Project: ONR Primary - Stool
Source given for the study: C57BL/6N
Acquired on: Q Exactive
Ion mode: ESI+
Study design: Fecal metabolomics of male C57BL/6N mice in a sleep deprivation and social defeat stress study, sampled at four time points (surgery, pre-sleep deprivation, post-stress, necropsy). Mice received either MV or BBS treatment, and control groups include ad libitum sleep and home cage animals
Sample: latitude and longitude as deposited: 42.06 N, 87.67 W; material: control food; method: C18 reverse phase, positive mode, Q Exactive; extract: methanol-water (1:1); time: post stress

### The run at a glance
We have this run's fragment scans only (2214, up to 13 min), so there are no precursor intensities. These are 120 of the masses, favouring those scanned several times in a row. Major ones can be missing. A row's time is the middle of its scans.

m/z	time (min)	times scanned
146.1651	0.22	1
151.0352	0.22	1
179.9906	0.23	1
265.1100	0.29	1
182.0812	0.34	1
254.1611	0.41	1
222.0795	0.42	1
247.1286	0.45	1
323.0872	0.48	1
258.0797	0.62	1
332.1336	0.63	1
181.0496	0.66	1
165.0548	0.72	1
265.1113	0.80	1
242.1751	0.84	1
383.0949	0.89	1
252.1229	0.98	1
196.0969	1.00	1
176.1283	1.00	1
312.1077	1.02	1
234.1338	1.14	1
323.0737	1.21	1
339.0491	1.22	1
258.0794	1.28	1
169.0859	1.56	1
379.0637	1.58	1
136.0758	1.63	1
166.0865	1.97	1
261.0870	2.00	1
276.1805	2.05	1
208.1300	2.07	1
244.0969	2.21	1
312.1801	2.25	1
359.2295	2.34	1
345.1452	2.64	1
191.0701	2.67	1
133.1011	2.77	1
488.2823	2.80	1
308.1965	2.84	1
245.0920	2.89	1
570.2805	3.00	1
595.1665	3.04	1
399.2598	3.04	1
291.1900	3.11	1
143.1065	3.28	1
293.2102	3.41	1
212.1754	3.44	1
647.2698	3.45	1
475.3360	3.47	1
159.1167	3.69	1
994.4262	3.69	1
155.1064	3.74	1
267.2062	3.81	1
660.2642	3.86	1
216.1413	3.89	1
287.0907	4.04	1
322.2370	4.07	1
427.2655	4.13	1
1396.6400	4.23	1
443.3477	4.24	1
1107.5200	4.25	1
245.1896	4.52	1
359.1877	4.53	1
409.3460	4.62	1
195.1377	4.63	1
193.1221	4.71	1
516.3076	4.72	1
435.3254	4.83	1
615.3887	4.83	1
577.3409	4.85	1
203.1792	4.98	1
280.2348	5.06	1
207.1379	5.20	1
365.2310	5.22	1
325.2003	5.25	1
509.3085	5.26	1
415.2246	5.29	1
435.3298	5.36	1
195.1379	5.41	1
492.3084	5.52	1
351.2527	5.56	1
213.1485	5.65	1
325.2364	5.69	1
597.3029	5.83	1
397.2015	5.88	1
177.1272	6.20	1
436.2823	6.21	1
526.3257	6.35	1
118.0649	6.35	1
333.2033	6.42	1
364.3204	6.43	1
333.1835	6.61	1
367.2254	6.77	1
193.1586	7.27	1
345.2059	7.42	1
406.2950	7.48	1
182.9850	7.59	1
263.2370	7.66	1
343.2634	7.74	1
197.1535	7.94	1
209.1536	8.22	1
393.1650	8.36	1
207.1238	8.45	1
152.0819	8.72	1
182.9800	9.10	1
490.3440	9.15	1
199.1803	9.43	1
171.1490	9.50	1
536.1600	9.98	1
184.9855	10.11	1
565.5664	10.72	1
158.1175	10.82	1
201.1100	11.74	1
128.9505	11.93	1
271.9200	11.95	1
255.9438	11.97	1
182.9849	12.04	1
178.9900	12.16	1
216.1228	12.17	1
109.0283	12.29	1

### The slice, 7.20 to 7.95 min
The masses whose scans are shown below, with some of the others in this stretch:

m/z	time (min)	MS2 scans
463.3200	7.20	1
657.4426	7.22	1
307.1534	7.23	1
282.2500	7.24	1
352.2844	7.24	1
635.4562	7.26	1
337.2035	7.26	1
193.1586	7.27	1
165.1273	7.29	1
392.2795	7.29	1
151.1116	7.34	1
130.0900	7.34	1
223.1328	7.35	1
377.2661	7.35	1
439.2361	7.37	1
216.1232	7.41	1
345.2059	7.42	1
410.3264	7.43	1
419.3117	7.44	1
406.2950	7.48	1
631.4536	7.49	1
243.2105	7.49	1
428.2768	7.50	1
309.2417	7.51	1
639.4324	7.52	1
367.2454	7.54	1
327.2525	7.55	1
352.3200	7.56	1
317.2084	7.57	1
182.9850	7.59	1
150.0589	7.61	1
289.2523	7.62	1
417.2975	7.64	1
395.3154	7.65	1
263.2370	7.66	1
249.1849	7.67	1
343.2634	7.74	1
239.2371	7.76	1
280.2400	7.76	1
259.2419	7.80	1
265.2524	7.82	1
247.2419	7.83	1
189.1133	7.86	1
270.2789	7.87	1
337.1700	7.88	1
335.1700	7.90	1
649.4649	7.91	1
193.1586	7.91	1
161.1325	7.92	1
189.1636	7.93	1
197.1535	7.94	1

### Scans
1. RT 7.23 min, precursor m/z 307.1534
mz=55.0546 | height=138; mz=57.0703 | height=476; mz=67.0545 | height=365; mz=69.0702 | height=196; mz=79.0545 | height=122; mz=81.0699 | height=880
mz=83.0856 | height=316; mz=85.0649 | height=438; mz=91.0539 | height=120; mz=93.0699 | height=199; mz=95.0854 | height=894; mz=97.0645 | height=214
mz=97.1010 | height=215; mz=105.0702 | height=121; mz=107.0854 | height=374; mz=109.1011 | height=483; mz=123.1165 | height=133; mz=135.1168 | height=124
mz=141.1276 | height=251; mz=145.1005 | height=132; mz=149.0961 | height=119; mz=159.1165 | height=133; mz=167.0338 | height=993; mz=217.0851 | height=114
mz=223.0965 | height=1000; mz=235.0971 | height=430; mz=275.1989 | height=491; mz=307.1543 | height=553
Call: Ion formula C17H23O5+; adduct and structure open.
Peak formulas, by exact mass:
  55.0546 C4H7+
  57.0703 C4H9+
  67.0545 C5H7+
  69.0702 C5H9+
  79.0545 C6H7+
  81.0699 C6H9+
  83.0856 C6H11+
  85.0649 C5H9O+
  91.0539 C7H7+
  93.0699 C7H9+
  95.0854 C7H11+
  97.0645 C6H9O+
  97.1010 C7H13+
  105.0702 C8H9+
  107.0854 C8H11+
  109.1011 C8H13+
  123.1165 C9H15+
  135.1168 C10H15+
  141.1276 C9H17O+
  145.1005 C11H13+
  149.0961 C10H13O+
  159.1165 C12H15+
  167.0338 C8H7O4+
  217.0851 C13H13O3+ (loss of C4H10O2)
  223.0965 C12H15O4+ (loss of C5H8O)
  235.0971 C13H15O4+ (loss of C4H8O)
  307.1543 C17H23O5+ (precursor)

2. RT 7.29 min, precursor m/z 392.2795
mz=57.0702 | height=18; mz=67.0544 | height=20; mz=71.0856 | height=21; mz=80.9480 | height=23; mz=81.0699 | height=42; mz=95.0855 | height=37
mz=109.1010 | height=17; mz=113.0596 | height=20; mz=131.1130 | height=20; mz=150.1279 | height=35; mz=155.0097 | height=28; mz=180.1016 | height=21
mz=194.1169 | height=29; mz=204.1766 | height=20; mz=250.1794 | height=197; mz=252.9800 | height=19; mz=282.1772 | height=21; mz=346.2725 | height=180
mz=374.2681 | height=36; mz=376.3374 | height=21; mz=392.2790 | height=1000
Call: Ion formula C23H38NO4+; adduct and structure open.
Peak formulas, by exact mass:
  57.0702 C4H9+
  67.0544 C5H7+
  71.0856 C5H11+
  81.0699 C6H9+
  95.0855 C7H11+
  109.1010 C8H13+
  113.0596 C6H9O2+
  150.1279 C10H16N+
  180.1016 C10H14NO2+
  194.1169 C11H16NO2+
  250.1794 C15H24NO2+
  346.2725 C22H36NO2+ (loss of CH2O2)
  374.2681 C23H36NO3+ (loss of H2O)
  392.2790 C23H38NO4+ (precursor)

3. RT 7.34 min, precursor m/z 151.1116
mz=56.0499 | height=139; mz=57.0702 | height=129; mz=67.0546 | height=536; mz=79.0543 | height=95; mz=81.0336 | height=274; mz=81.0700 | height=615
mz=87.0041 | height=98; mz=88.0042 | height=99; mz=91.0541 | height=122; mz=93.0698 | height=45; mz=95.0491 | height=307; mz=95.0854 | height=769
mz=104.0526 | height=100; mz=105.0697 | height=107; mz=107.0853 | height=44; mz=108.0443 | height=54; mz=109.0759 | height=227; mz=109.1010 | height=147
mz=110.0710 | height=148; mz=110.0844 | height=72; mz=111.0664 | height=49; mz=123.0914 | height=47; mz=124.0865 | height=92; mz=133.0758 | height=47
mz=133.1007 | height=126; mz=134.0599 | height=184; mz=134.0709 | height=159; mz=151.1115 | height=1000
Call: Ion formula C10H15O+; adduct and structure open.
Peak formulas, by exact mass:
  57.0702 C4H9+ (loss of C6H6O)
  67.0546 C5H7+ (loss of C5H8O)
  79.0543 C6H7+ (loss of C4H8O)
  81.0336 C5H5O+ (loss of C5H10)
  81.0700 C6H9+ (loss of C4H6O)
  91.0541 C7H7+ (loss of C3H8O)
  93.0698 C7H9+ (loss of C3H6O)
  95.0491 C6H7O+ (loss of C4H8)
  95.0854 C7H11+ (loss of C3H4O)
  105.0697 C8H9+ (loss of C2H6O)
  107.0853 C8H11+ (loss of C2H4O)
  109.1010 C8H13+ (loss of C2H2O)
  133.1007 C10H13+ (loss of H2O)
  151.1115 C10H15O+ (precursor)

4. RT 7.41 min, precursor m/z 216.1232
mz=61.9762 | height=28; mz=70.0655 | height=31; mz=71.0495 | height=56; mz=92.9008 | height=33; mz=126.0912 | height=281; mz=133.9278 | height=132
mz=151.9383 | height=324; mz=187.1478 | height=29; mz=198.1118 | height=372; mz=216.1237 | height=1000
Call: Ion C10H18NO4+, likely [M+H]+ of C10H17NO4; structure open.
Peak formulas, by exact mass:
  70.0655 C4H8N+
  71.0495 C4H7O+
  126.0912 C7H12NO+ (loss of C3H6O3)
  198.1118 C10H16NO3+ (loss of H2O)
  216.1237 C10H18NO4+ (precursor)

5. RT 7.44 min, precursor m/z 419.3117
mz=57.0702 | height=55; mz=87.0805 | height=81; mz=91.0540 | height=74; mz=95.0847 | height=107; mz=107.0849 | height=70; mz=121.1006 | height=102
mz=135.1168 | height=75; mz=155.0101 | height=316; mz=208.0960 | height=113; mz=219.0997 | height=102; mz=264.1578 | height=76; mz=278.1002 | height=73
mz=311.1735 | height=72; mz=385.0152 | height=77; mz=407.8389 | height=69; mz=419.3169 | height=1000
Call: By mass alone: 135.1168 C10H15+, 121.1006 C9H13+, 107.0849 C8H11+, 91.0540 C7H7+, 87.0805 C5H11O+, 57.0702 C4H9+. Commonly read as 91.0540 (benzyl or tropylium), though other structures fit.

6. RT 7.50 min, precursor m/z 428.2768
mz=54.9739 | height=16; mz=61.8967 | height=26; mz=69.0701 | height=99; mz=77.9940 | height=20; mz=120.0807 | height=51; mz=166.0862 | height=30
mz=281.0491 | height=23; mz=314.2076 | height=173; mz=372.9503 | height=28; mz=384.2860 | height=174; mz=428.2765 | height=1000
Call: Ion C24H39NNaO4+, likely [M+Na]+ of C24H39NO4; structure open.
Peak formulas, by exact mass:
  69.0701 C5H9+
  120.0807 C8H10N+
  166.0862 C9H12NO2+
  314.2076 C18H29NNaO2+
  384.2860 C23H39NNaO2+ (loss of CO2)
  428.2765 C24H39NNaO4+ (precursor)

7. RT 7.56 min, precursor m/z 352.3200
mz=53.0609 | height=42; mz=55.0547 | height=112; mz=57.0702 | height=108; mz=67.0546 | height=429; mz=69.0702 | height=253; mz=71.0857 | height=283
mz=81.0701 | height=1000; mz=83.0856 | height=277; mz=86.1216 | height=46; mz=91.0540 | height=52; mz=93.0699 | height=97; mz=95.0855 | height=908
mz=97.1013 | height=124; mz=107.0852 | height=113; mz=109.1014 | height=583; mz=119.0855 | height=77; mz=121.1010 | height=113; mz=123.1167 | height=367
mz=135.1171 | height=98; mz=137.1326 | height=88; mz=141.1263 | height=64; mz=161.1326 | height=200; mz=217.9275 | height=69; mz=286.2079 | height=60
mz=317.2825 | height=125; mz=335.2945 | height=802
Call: Ion C22H42NO2+, likely [M+NH4]+ of C22H38O2; structure open. Class: Fatty Acyls.
Peak formulas, by exact mass:
  55.0547 C4H7+
  57.0702 C4H9+
  67.0546 C5H7+
  69.0702 C5H9+
  71.0857 C5H11+
  81.0701 C6H9+
  83.0856 C6H11+
  91.0540 C7H7+
  93.0699 C7H9+
  95.0855 C7H11+
  97.1013 C7H13+
  107.0852 C8H11+
  109.1014 C8H13+
  119.0855 C9H11+
  121.1010 C9H13+
  123.1167 C9H15+
  135.1171 C10H15+
  137.1326 C10H17+
  161.1326 C12H17+
  317.2825 C22H37O+ (loss of H2O + NH3)
  335.2945 C22H39O2+ (loss of NH3)

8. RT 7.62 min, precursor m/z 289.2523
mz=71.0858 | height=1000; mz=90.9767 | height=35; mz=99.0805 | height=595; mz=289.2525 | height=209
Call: Ion formula C20H33O+; adduct and structure open.
Peak formulas, by exact mass:
  71.0858 C5H11+
  99.0805 C6H11O+
  289.2525 C20H33O+ (precursor)

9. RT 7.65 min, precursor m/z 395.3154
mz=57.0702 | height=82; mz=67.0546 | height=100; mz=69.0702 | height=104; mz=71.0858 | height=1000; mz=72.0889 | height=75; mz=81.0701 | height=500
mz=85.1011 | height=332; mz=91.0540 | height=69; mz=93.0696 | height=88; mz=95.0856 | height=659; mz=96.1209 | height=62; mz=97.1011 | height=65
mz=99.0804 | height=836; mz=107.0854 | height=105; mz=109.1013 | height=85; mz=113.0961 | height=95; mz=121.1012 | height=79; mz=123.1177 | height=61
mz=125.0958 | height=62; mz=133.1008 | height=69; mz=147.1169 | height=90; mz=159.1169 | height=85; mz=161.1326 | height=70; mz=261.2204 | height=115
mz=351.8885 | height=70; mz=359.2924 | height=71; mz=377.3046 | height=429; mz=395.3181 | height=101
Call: Ion formula C24H43O4+; adduct and structure open. Class: Fatty Acyls.
Peak formulas, by exact mass:
  57.0702 C4H9+
  67.0546 C5H7+
  69.0702 C5H9+
  71.0858 C5H11+
  81.0701 C6H9+
  85.1011 C6H13+
  91.0540 C7H7+
  93.0696 C7H9+
  95.0856 C7H11+
  97.1011 C7H13+
  99.0804 C6H11O+
  107.0854 C8H11+
  109.1013 C8H13+
  113.0961 C7H13O+
  121.1012 C9H13+
  123.1177 C9H15+
  125.0958 C8H13O+
  133.1008 C10H13+
  147.1169 C11H15+
  159.1169 C12H15+
  161.1326 C12H17+
  261.2204 C18H29O+
  377.3046 C24H41O3+ (loss of H2O)
  395.3181 C24H43O4+ (precursor)

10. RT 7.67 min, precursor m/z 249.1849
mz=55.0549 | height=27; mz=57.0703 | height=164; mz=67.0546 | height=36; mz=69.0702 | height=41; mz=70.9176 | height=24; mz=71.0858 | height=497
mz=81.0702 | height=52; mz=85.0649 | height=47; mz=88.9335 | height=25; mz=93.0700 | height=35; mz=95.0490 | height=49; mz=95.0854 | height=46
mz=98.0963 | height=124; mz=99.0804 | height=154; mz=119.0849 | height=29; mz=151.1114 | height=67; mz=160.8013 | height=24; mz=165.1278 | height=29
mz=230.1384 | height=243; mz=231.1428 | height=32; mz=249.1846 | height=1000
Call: Ion formula C16H25O2+; adduct and structure open.
Peak formulas, by exact mass:
  55.0549 C4H7+
  57.0703 C4H9+
  67.0546 C5H7+
  69.0702 C5H9+
  71.0858 C5H11+
  81.0702 C6H9+
  85.0649 C5H9O+
  93.0700 C7H9+
  95.0490 C6H7O+
  95.0854 C7H11+
  99.0804 C6H11O+
  119.0849 C9H11+
  151.1114 C10H15O+ (loss of C6H10O)
  165.1278 C11H17O+ (loss of C5H8O)
  249.1846 C16H25O2+ (precursor)

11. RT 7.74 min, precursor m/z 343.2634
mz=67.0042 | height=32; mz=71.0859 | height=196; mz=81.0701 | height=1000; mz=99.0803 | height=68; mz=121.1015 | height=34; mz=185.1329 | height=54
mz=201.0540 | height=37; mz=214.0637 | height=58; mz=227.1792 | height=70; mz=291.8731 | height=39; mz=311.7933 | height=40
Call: Tentative formulas, best first: C23H35O2+, score 0.87. If C23H35O2+: assigned product ions: 227.1792 C17H23+, 185.1329 C14H17+, 99.0803 C6H11O+, 81.0701 C6H9+, 71.0859 C5H11+.

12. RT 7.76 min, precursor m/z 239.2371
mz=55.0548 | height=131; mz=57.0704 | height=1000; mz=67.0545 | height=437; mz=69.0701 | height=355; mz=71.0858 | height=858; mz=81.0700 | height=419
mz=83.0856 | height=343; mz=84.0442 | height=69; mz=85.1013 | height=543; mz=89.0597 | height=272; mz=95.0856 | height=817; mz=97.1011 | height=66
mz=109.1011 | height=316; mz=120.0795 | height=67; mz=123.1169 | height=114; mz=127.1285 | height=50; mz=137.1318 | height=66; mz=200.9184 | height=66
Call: Ion formula C16H31O+; adduct and structure open.
Peak formulas, by exact mass:
  55.0548 C4H7+
  57.0704 C4H9+
  67.0545 C5H7+
  69.0701 C5H9+
  71.0858 C5H11+
  81.0700 C6H9+
  83.0856 C6H11+
  85.1013 C6H13+
  95.0856 C7H11+
  97.1011 C7H13+
  109.1011 C8H13+
  123.1169 C9H15+
  137.1318 C10H17+

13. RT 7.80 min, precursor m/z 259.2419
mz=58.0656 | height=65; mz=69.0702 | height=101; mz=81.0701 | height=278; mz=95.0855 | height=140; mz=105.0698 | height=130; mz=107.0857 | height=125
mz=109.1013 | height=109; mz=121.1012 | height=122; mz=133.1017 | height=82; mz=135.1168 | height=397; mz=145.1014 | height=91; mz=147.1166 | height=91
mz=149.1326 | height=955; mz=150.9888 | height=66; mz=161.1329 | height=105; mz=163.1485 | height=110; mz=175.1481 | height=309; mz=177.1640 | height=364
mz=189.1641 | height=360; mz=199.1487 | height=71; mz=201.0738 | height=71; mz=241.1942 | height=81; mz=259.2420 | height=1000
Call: Ion formula C19H31+; adduct and structure open.
Peak formulas, by exact mass:
  69.0702 C5H9+
  81.0701 C6H9+
  95.0855 C7H11+
  105.0698 C8H9+
  107.0857 C8H11+
  109.1013 C8H13+
  121.1012 C9H13+
  133.1017 C10H13+
  135.1168 C10H15+
  145.1014 C11H13+
  147.1166 C11H15+
  149.1326 C11H17+
  161.1329 C12H17+ (loss of C7H14)
  163.1485 C12H19+ (loss of C7H12)
  175.1481 C13H19+ (loss of C6H12)
  177.1640 C13H21+ (loss of C6H10)
  189.1641 C14H21+ (loss of C5H10)
  259.2420 C19H31+ (precursor)

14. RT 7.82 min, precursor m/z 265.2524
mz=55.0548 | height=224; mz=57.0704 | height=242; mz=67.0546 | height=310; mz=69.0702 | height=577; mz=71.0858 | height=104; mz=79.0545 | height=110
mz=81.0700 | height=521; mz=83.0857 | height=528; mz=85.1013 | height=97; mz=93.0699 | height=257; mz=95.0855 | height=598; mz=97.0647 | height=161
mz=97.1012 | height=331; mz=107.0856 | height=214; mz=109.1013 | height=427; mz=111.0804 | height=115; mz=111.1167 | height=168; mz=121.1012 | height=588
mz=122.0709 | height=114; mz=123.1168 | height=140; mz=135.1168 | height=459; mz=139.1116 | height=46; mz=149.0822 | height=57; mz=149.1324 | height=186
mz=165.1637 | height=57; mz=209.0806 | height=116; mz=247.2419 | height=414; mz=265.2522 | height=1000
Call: Ion formula C18H33O+; adduct and structure open.
Peak formulas, by exact mass:
  55.0548 C4H7+
  57.0704 C4H9+
  67.0546 C5H7+
  69.0702 C5H9+
  71.0858 C5H11+
  79.0545 C6H7+
  81.0700 C6H9+
  83.0857 C6H11+
  85.1013 C6H13+
  93.0699 C7H9+
  95.0855 C7H11+
  97.0647 C6H9O+
  97.1012 C7H13+
  107.0856 C8H11+
  109.1013 C8H13+
  111.0804 C7H11O+
  111.1167 C8H15+
  121.1012 C9H13+
  123.1168 C9H15+
  135.1168 C10H15+
  139.1116 C9H15O+
  149.1324 C11H17+
  165.1637 C12H21+
  247.2419 C18H31+ (loss of H2O)
  265.2522 C18H33O+ (precursor)

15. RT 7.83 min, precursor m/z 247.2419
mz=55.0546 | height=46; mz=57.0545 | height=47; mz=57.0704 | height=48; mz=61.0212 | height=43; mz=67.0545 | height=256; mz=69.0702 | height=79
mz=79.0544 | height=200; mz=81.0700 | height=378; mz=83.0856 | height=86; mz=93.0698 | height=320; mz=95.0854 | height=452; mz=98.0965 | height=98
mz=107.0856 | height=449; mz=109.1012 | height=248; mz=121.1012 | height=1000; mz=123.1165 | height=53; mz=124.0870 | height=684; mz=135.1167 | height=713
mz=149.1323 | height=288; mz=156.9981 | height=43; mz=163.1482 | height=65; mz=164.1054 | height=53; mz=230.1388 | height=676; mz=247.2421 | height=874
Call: Ion formula C18H31+; adduct and structure open.
Peak formulas, by exact mass:
  55.0546 C4H7+
  57.0704 C4H9+
  67.0545 C5H7+
  69.0702 C5H9+
  79.0544 C6H7+
  81.0700 C6H9+
  83.0856 C6H11+
  93.0698 C7H9+
  95.0854 C7H11+
  107.0856 C8H11+
  109.1012 C8H13+
  121.1012 C9H13+
  123.1165 C9H15+
  135.1167 C10H15+
  149.1323 C11H17+ (loss of C7H14)
  163.1482 C12H19+ (loss of C6H12)
  247.2421 C18H31+ (precursor)

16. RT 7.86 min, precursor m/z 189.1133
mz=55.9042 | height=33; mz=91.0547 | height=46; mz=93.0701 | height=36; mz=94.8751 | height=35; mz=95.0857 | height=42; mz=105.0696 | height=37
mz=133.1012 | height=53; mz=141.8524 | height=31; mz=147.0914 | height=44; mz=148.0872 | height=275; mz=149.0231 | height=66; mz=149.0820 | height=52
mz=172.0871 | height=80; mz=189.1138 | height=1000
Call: Ion formula probably C10H13N4+.
Peak formulas, by exact mass:
  91.0547 C7H7+ (loss of C3H6N4)
  93.0701 C7H9+ (loss of C3H4N4)
  95.0857 C7H11+ (loss of C3H2N4)
  105.0696 C8H9+ (loss of C2H4N4)
  147.0914 C9H11N2+ (loss of CH2N2)
  148.0872 C8H10N3+ (loss of C2H3N)
  149.0820 C7H9N4+ (loss of C3H4)
  172.0871 C10H10N3+ (loss of NH3)
  189.1138 C10H13N4+ (precursor)

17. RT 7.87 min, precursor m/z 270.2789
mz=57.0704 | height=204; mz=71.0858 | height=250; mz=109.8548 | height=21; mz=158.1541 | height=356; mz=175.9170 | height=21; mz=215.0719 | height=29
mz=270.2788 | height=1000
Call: Ion C17H36NO+, likely [M+H]+ of C17H35NO; structure open.
Possible structures for C17H35NO [M+H]+ (probability):
  N,N-bis(2-ethylhexyl)formamide, CCCCC(CC)CN(C=O)CC(CC)CCCC: 0.28
  N,N-dioctylformamide, CCCCCCCCN(C=O)CCCCCCCC: 0.06
  N-octylnonanamide, CCCCCCCCNC(=O)CCCCCCCC: 0.04
  none of these: 0.62
Peak formulas, by exact mass:
  57.0704 C4H9+
  71.0858 C5H11+
  158.1541 C9H20NO+
  270.2788 C17H36NO+ (precursor)

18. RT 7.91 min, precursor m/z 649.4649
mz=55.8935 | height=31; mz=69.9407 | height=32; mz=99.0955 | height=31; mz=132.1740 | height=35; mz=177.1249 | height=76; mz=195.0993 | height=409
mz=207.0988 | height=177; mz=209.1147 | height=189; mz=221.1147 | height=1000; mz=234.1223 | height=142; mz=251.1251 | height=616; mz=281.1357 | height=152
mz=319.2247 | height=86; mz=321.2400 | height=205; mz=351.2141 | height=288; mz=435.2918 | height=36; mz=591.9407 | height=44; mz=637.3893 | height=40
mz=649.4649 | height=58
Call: Tentative formulas, best first: C36H66NaO8+, score 0.59. If right, neutral C36H66O8, [M+Na]+. If C36H66NaO8+: peaks explained: 351.2141 C18H32NaO5+, 321.2400 C18H34NaO3+, 319.2247 C18H32NaO3+, 281.1357 C13H22NaO5+, 251.1251 C12H20NaO4+, 221.1147 C11H18NaO3+, 209.1147 C10H18NaO3+, 207.0988 C10H16NaO3+, 195.0993 C9H16NaO3+, 177.1249 C10H18NaO+.

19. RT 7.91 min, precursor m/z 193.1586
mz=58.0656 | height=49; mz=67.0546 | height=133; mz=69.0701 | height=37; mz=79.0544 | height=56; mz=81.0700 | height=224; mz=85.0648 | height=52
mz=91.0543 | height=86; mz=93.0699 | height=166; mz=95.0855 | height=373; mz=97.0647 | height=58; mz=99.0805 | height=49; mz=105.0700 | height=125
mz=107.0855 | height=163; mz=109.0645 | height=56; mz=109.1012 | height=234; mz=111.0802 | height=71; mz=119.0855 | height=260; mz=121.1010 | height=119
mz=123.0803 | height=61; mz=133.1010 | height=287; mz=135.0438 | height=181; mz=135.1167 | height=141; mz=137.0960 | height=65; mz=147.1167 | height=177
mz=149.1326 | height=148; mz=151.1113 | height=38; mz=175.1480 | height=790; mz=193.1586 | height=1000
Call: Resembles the [M+H-2H2O]+ spectrum of 12-Hydroxy lauric acid (O=C(O)CCCCCCCCCCCO, m/z 181.1587); the precursor differs by +C. That gives C13H21O+.
Peak formulas, by exact mass:
  67.0546 C5H7+
  69.0701 C5H9+
  79.0544 C6H7+
  81.0700 C6H9+
  85.0648 C5H9O+
  91.0543 C7H7+
  93.0699 C7H9+
  95.0855 C7H11+ (loss of C6H10O)
  97.0647 C6H9O+ (loss of C7H12)
  99.0805 C6H11O+ (loss of C7H10)
  105.0700 C8H9+ (loss of C5H12O)
  107.0855 C8H11+ (loss of C5H10O)
  109.0645 C7H9O+ (loss of C6H12)
  109.1012 C8H13+ (loss of C5H8O)
  111.0802 C7H11O+ (loss of C6H10)
  119.0855 C9H11+ (loss of C4H10O)
  121.1010 C9H13+ (loss of C4H8O)
  123.0803 C8H11O+ (loss of C5H10)
  133.1010 C10H13+ (loss of C3H8O)
  135.1167 C10H15+ (loss of C3H6O)
  137.0960 C9H13O+ (loss of C4H8)
  147.1167 C11H15+ (loss of C2H6O)
  149.1326 C11H17+ (loss of C2H4O)
  151.1113 C10H15O+ (loss of C3H6)
  175.1480 C13H19+ (loss of H2O)
  193.1586 C13H21O+ (precursor)

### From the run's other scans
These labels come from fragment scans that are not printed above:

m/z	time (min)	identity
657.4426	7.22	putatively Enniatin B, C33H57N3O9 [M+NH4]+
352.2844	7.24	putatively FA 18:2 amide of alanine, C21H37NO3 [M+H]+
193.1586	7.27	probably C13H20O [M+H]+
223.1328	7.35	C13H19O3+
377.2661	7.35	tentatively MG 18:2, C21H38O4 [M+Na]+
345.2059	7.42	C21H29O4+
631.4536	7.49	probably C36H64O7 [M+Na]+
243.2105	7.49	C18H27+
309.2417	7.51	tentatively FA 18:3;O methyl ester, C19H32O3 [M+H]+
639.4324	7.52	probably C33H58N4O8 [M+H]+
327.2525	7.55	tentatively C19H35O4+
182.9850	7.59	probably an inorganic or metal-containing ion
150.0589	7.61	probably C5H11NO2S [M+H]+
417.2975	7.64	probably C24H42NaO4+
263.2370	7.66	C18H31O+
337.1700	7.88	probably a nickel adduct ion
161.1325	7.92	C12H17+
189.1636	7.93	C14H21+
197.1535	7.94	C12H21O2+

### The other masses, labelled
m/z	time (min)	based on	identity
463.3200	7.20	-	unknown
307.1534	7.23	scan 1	C17H23O5+
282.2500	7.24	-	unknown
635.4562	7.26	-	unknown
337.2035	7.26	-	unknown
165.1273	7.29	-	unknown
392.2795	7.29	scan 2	C23H38NO4+
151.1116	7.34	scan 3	C10H15O+
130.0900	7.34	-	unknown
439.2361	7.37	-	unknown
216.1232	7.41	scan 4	probably C10H17NO4 [M+H]+
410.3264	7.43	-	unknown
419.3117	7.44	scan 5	unknown
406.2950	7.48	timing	probably [M+H]+ of the molecule that gives 428.2768 (C24H39NO4)
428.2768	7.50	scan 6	probably C24H39NO4 [M+Na]+
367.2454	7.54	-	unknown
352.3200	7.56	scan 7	probably C22H38O2 [M+NH4]+
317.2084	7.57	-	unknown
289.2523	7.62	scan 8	C20H33O+
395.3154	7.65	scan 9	C24H43O4+
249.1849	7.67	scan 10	C16H25O2+
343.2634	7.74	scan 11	unknown
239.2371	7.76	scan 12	C16H31O+
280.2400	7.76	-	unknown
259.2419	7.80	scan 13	C19H31+
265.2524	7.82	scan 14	C18H33O+
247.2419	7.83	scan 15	C18H31+
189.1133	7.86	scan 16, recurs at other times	tentatively C10H13N4+ (perhaps background, or a peak's tail)
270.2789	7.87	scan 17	probably C17H35NO [M+H]+
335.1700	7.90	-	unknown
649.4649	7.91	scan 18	unknown
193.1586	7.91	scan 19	C13H21O+

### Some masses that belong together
- At 7.50 min, 2 masses probably come from one molecule, C24H39NO4: 428.2768 [M+Na]+ and 406.2950 [M+H]+.